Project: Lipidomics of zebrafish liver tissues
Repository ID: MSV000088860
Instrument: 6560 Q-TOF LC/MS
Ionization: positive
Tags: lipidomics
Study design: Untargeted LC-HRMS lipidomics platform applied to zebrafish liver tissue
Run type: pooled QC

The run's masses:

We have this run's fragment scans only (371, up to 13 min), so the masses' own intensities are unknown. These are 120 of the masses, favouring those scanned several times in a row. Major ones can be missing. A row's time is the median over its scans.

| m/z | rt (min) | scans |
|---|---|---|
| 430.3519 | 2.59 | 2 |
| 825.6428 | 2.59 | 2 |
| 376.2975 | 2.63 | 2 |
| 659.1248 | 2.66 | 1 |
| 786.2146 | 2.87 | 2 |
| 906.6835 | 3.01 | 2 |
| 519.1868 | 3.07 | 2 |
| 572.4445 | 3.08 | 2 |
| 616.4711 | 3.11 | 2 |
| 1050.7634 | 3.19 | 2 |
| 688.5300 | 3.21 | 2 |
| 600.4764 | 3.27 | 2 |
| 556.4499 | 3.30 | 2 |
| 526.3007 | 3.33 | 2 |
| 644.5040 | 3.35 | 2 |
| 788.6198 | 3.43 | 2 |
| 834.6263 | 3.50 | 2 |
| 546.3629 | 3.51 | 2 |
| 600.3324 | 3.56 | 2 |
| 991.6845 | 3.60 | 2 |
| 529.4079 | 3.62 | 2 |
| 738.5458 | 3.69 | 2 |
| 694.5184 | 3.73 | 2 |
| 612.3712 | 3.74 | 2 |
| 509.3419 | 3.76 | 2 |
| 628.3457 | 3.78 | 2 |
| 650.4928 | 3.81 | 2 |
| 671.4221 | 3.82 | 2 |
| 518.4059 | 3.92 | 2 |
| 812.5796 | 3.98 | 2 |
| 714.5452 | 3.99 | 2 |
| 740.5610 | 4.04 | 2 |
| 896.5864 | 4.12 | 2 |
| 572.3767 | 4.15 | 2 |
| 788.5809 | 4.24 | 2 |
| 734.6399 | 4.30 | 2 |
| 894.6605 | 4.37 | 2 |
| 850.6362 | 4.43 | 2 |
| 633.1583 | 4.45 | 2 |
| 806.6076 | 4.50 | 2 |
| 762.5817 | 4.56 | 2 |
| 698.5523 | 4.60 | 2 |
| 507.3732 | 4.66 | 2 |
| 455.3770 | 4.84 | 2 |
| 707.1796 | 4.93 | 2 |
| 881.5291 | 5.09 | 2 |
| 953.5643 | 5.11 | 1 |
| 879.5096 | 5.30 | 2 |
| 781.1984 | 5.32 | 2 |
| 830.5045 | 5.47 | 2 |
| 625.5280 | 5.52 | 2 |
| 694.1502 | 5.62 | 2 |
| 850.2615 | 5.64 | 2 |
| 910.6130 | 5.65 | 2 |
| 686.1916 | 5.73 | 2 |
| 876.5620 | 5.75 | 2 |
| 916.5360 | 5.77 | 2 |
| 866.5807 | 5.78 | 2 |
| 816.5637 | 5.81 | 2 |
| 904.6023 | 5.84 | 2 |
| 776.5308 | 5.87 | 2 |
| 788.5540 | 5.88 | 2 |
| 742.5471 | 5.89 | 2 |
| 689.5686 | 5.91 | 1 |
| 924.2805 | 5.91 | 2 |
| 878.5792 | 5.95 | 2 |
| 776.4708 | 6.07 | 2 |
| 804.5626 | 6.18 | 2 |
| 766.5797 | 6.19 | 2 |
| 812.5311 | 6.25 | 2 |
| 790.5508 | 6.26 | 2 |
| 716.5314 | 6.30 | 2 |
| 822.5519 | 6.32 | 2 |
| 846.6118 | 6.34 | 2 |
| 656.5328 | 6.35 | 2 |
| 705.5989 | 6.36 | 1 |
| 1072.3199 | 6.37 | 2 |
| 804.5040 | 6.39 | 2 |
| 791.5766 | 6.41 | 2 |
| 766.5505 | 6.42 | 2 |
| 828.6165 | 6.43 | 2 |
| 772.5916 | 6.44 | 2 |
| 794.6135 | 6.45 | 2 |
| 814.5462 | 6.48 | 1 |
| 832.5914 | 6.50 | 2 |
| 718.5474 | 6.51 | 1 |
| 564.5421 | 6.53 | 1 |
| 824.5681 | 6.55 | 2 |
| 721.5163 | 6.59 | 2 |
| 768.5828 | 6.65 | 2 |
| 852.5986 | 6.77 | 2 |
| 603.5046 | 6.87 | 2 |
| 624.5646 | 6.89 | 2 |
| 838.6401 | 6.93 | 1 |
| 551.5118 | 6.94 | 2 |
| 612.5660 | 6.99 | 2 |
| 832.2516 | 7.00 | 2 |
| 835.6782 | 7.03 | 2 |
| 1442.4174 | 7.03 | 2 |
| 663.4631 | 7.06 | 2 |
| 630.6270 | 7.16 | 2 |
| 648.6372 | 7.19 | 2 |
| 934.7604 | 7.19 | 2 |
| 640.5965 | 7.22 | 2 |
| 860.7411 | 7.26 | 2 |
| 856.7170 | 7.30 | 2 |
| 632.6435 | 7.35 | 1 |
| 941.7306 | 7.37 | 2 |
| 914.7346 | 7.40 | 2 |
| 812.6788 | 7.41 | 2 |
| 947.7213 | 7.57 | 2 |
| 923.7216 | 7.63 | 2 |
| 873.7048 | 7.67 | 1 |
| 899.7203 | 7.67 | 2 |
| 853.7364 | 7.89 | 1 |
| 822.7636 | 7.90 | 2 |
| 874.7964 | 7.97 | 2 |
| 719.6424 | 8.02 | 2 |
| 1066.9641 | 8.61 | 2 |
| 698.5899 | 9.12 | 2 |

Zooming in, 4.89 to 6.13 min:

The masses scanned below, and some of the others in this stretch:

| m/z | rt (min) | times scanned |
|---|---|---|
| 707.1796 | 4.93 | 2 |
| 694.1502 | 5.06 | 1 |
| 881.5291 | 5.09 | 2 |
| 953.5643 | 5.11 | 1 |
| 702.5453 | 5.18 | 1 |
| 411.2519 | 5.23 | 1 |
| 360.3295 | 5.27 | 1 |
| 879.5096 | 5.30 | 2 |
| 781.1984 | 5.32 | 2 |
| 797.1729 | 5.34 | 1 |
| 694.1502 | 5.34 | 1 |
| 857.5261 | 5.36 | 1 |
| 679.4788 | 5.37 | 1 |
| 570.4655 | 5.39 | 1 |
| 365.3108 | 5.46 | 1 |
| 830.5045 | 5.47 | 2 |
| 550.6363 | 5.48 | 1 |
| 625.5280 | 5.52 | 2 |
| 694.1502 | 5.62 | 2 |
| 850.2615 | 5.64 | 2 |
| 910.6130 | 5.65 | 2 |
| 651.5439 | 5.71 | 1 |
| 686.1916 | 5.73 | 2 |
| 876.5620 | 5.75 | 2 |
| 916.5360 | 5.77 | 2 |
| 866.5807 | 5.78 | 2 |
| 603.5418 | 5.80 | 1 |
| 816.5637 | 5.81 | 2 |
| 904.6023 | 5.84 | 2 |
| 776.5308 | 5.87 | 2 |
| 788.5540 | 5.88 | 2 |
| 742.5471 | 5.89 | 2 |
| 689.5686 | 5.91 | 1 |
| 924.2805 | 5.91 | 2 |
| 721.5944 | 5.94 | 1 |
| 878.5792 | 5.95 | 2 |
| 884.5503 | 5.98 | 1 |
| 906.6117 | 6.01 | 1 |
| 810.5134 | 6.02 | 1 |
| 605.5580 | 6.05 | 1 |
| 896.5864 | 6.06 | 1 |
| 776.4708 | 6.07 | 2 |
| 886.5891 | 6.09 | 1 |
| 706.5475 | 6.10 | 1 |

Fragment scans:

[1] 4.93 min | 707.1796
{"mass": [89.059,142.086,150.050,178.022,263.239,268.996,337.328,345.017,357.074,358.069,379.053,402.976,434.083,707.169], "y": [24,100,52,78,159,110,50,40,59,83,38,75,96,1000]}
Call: Small ions: 142.086 C7H12NO2+, 89.059 C4H9O2+. No formula scored well. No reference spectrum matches.

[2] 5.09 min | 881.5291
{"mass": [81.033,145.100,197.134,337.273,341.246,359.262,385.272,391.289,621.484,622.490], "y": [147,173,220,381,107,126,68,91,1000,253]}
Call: A weak lead: PI 38:7, C47H77O13P, [M+H]+. (p = 0.51).
Peak assignments:
  m/z 337.273 C21H37O3+
  m/z 145.100 C11H13+
  m/z 81.033 C5H5O+

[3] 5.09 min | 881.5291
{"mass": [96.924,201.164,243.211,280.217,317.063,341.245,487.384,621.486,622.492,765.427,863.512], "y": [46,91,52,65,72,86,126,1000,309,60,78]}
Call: [M+H]+ of PI 38:7, C47H77O13P. A better scan would help confirm this. (p = 0.92).
Peak assignments:
  m/z 317.063 C9H18O10P+
  m/z 243.211 C18H27+
  m/z 201.164 C15H21+

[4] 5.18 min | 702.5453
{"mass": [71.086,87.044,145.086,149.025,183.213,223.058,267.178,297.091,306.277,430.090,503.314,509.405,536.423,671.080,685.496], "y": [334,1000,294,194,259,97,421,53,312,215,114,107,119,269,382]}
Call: Small ions: 145.086 C7H13O3+, 87.044 C4H7O2+, 71.086 C5H11+. No formula scored well. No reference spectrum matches.

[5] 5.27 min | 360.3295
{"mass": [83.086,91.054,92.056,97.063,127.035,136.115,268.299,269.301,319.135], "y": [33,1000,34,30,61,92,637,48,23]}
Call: Tentative formulas, best first: C24H42NO+, score 0.86. Top candidate: [M+H]+ of C24H41NO. If C24H42NO+: assigned product ions: 268.299 C18H38N+, 91.054 C7H7+. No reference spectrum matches.

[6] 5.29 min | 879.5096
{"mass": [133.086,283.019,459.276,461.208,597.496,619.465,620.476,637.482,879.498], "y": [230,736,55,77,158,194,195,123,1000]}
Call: Ion C45H77NaO13P+, likely [M+Na]+ of C45H77O13P; structure open. (p = 0.72).
Peak assignments:
  m/z 879.498 C45H77NaO13P+ (precursor)
  m/z 283.019 C6H13NaO9P+

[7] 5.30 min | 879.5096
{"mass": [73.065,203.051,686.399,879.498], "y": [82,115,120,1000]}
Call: Ion formula probably C45H77NaO13P+. A better scan would help confirm this. (p = 0.70).
Peak assignments:
  m/z 879.498 C45H77NaO13P+ (precursor)
  m/z 203.051 C6H12NaO6+
  m/z 73.065 C4H9O+

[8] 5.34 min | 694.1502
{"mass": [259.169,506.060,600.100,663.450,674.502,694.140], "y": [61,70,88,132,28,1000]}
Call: Ion formula probably C24H33NNaO21+. (p = 0.68).
Peak assignments:
  m/z 694.140 C24H33NNaO21+ (precursor)
  m/z 259.169 C17H23O2+

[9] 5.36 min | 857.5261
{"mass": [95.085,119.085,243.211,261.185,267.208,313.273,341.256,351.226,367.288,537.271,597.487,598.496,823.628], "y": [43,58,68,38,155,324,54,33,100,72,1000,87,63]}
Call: Appears at about the same time as scan 6, and together they fit one molecule, C45H77O13P, as [M+Na]+ there and [M+H]+ here. A weak lead: PI 36:5, C45H77O13P, [M+H]+. (p = 0.64).
Peak assignments:
  m/z 537.271 C28H41O10+
  m/z 313.273 C19H37O3+
  m/z 267.208 C13H32O3P+
  m/z 243.211 C18H27+
  m/z 119.085 C9H11+
  m/z 95.085 C7H11+

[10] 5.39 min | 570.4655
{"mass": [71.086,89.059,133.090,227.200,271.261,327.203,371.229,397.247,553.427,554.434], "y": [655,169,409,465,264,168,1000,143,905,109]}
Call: The ion is C29H64NO9+. (p = 0.99).
Peak assignments:
  m/z 553.427 C29H61O9+ loss of NH3
  m/z 371.229 C16H35O9+
  m/z 327.203 C14H31O8+
  m/z 271.261 C17H35O2+
  m/z 227.200 C14H27O2+
  m/z 89.059 C4H9O2+
  m/z 71.086 C5H11+

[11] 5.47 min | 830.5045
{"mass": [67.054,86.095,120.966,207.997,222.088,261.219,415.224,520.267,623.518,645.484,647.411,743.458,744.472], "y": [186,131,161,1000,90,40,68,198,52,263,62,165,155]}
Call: A weak lead: PS 38:6, C44H74NO10P, [M+Na]+. This ion alone may not settle the call. (p = 0.62).
Peak assignments:
  m/z 207.997 C3H8NNaO6P+
  m/z 67.054 C5H7+

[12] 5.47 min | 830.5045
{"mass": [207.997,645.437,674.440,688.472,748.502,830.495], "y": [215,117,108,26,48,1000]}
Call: Probably PS 38:6, C44H74NO10P, as [M+Na]+. This ion alone may not settle the call. (p = 0.70).
Peak assignments:
  m/z 830.495 C44H74NNaO10P+ (precursor)
  m/z 207.997 C3H8NNaO6P+

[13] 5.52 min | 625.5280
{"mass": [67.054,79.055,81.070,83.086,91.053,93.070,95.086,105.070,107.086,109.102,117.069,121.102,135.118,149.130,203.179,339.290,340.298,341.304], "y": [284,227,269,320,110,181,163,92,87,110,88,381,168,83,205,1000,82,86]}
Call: Ion formula probably C41H69O4+. A better scan would help confirm this. (p = 0.65).
Peak assignments:
  m/z 341.304 C21H41O3+
  m/z 339.290 C21H39O3+
  m/z 203.179 C15H23+
  m/z 121.102 C9H13+
  m/z 117.069 C9H9+
  m/z 109.102 C8H13+
  m/z 107.086 C8H11+
  m/z 105.070 C8H9+
  m/z 95.086 C7H11+
  m/z 93.070 C7H9+
  m/z 91.053 C7H7+
  m/z 83.086 C6H11+
  m/z 81.070 C6H9+
  m/z 79.055 C6H7+
  m/z 67.054 C5H7+

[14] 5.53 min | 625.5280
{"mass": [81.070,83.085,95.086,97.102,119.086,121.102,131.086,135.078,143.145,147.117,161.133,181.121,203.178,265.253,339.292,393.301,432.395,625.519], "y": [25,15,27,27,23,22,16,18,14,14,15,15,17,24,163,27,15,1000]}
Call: Ion formula probably C41H69O4+. A better scan would help confirm this.

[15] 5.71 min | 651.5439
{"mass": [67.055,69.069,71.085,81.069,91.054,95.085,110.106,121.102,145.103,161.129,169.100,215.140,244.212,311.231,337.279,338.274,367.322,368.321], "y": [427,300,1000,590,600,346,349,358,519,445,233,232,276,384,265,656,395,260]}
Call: Small ions: 121.102 C9H13+, 95.085 C7H11+, 91.054 C7H7+, 81.069 C6H9+, 71.085 C5H11+, 69.069 C5H9+, 67.055 C5H7+. Commonly read as 91.054 (benzyl or tropylium), though other structures fit. No formula scored well. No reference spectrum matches.

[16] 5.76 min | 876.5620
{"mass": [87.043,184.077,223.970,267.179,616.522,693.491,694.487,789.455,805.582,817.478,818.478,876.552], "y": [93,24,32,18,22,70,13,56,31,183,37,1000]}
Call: Neutral losses: C3H9N to 817.478. Small ions: 87.043 C4H7O2+. No formula scored well. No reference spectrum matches.

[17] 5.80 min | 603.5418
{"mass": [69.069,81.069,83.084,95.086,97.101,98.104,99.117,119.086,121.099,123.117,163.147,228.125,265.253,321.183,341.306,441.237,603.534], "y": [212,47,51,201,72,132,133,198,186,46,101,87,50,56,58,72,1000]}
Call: Ion formula probably C39H71O4+. (p = 0.76).
Peak assignments:
  m/z 603.534 C39H71O4+ (precursor)
  m/z 341.306 C21H41O3+
  m/z 265.253 C18H33O+
  m/z 123.117 C9H15+
  m/z 119.086 C9H11+
  m/z 99.117 C7H15+
  m/z 97.101 C7H13+
  m/z 95.086 C7H11+
  m/z 83.084 C6H11+
  m/z 69.069 C5H9+

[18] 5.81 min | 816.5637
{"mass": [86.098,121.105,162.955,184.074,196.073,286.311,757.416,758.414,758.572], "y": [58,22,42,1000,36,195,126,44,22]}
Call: Precursor ion composition C47H79NO8P+; no structure assigned.
Peak assignments:
  m/z 286.311 C18H40NO+
  m/z 184.074 C5H15NO4P+

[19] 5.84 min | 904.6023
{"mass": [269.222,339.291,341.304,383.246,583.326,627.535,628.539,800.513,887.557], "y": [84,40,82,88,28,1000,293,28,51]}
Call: The ion is C47H87NO13P+. (p = 0.99). Likely class: Glycerophospholipids.
Peak assignments:
  m/z 627.535 C41H71O4+
  m/z 341.304 C21H41O3+

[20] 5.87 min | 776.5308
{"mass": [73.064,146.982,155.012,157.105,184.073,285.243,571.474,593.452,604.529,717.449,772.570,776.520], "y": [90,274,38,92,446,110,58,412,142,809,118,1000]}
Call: A weak lead: PC 34:4, C42H76NO8P, [M+Na]+. (p = 0.51).
Peak assignments:
  m/z 776.520 C42H76NNaO8P+ (precursor)
  m/z 717.449 C39H67NaO8P+ loss of C3H9N
  m/z 285.243 C17H33O3+
  m/z 146.982 C2H5NaO4P+
  m/z 73.064 C4H9O+

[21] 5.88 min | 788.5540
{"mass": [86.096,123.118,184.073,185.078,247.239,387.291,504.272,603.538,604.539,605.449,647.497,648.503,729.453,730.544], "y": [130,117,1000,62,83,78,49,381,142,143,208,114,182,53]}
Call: Lipid: PS 36:2 (C42H78NO10P, [M+H]+).
Peak assignments:
  m/z 603.538 C39H71O4+
  m/z 504.272 C24H43NO8P+

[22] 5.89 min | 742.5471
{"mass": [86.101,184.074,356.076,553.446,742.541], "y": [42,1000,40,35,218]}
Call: Ion C41H77NO8P+, likely [M+H]+ of C41H76NO8P; structure open. (p = 0.81). Likely class: Glycerophospholipids.
Peak assignments:
  m/z 742.541 C41H77NO8P+ (precursor)
  m/z 184.074 C5H15NO4P+

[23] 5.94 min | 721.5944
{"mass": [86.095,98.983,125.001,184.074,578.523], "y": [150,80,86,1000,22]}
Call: A weak lead: SM 34:0;O3, C39H81N2O7P, [M+H]+. A better scan would help confirm this. (p = 0.68).
Peak assignments:
  m/z 184.074 C5H15NO4P+
  m/z 86.095 C5H12N+

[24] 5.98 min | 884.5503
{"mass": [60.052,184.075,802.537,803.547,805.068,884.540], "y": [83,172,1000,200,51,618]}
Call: Ion formula probably C50H79NO10P+. (p = 0.53).
Peak assignments:
  m/z 884.540 C50H79NO10P+ (precursor)
  m/z 802.537 C46H77NO8P+ loss of C4H2O2
  m/z 184.075 C12H10NO+

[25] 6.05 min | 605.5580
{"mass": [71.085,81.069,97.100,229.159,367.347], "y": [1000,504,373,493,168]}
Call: Small ions: 97.100 C7H13+, 71.085 C5H11+. Tentative formulas, best first: C39H73O4+, score 0.19. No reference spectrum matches.

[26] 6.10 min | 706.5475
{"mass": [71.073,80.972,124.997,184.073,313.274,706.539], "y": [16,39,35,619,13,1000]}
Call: phosphatidylcholine; PC 30:0; C38H76NO8P; [M+H]+. Only the total of carbons and double bonds is known.
Peak assignments:
  m/z 706.539 C38H77NO8P+ (precursor)
  m/z 184.073 C5H15NO4P+

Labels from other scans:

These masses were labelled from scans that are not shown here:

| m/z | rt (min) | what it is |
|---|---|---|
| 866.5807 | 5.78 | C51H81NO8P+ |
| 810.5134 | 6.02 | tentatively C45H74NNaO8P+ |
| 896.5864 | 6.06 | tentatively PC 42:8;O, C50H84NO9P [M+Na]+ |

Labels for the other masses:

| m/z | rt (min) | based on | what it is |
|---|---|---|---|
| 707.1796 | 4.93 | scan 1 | unknown |
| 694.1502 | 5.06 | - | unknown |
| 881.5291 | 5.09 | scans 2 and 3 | likely PI 38:7, C47H77O13P [M+H]+ |
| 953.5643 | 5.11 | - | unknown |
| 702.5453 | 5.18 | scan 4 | unknown |
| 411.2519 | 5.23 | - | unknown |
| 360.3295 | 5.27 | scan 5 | unknown |
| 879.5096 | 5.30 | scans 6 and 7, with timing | probably [M+Na]+ of the molecule that gives 857.5261 (tentatively PI 36:5) |
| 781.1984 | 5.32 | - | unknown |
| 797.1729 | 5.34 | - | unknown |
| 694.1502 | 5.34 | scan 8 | tentatively C24H33NNaO21+ |
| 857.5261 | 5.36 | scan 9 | tentatively PI 36:5, C45H77O13P [M+H]+ |
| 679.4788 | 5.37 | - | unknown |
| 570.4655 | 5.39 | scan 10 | C29H64NO9+ |
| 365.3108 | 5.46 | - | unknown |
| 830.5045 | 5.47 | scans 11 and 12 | likely PS 38:6, C44H74NO10P [M+Na]+ |
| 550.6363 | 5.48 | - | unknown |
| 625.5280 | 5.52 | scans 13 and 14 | tentatively C41H69O4+ |
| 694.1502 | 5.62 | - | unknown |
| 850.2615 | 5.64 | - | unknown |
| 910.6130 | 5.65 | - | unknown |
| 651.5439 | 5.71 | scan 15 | unknown |
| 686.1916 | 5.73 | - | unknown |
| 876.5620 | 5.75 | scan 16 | unknown |
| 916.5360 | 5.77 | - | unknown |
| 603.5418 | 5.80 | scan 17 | tentatively C39H71O4+ |
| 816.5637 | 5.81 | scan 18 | C47H79NO8P+ |
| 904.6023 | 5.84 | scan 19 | C47H87NO13P+ |
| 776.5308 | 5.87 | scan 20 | tentatively PC 34:4, C42H76NO8P [M+Na]+ |
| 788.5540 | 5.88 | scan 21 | PS 36:2, C42H78NO10P [M+H]+ |
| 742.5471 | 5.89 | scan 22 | probably C41H76NO8P [M+H]+ |
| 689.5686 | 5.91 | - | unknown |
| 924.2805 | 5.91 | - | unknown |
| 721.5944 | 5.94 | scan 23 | tentatively SM 34:0;O3, C39H81N2O7P [M+H]+ |
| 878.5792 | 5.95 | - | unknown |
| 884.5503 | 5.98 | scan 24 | tentatively C50H79NO10P+ |
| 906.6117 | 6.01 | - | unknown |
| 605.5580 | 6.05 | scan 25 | unknown |
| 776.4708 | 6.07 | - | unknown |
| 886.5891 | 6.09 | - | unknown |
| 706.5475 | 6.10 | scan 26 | PC 30:0, C38H76NO8P [M+H]+ |

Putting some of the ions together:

- At 5.36 min, 2 masses probably come from one molecule, tentatively PI 36:5 (C45H77O13P): 857.5261 [M+H]+ and 879.5096 [M+Na]+.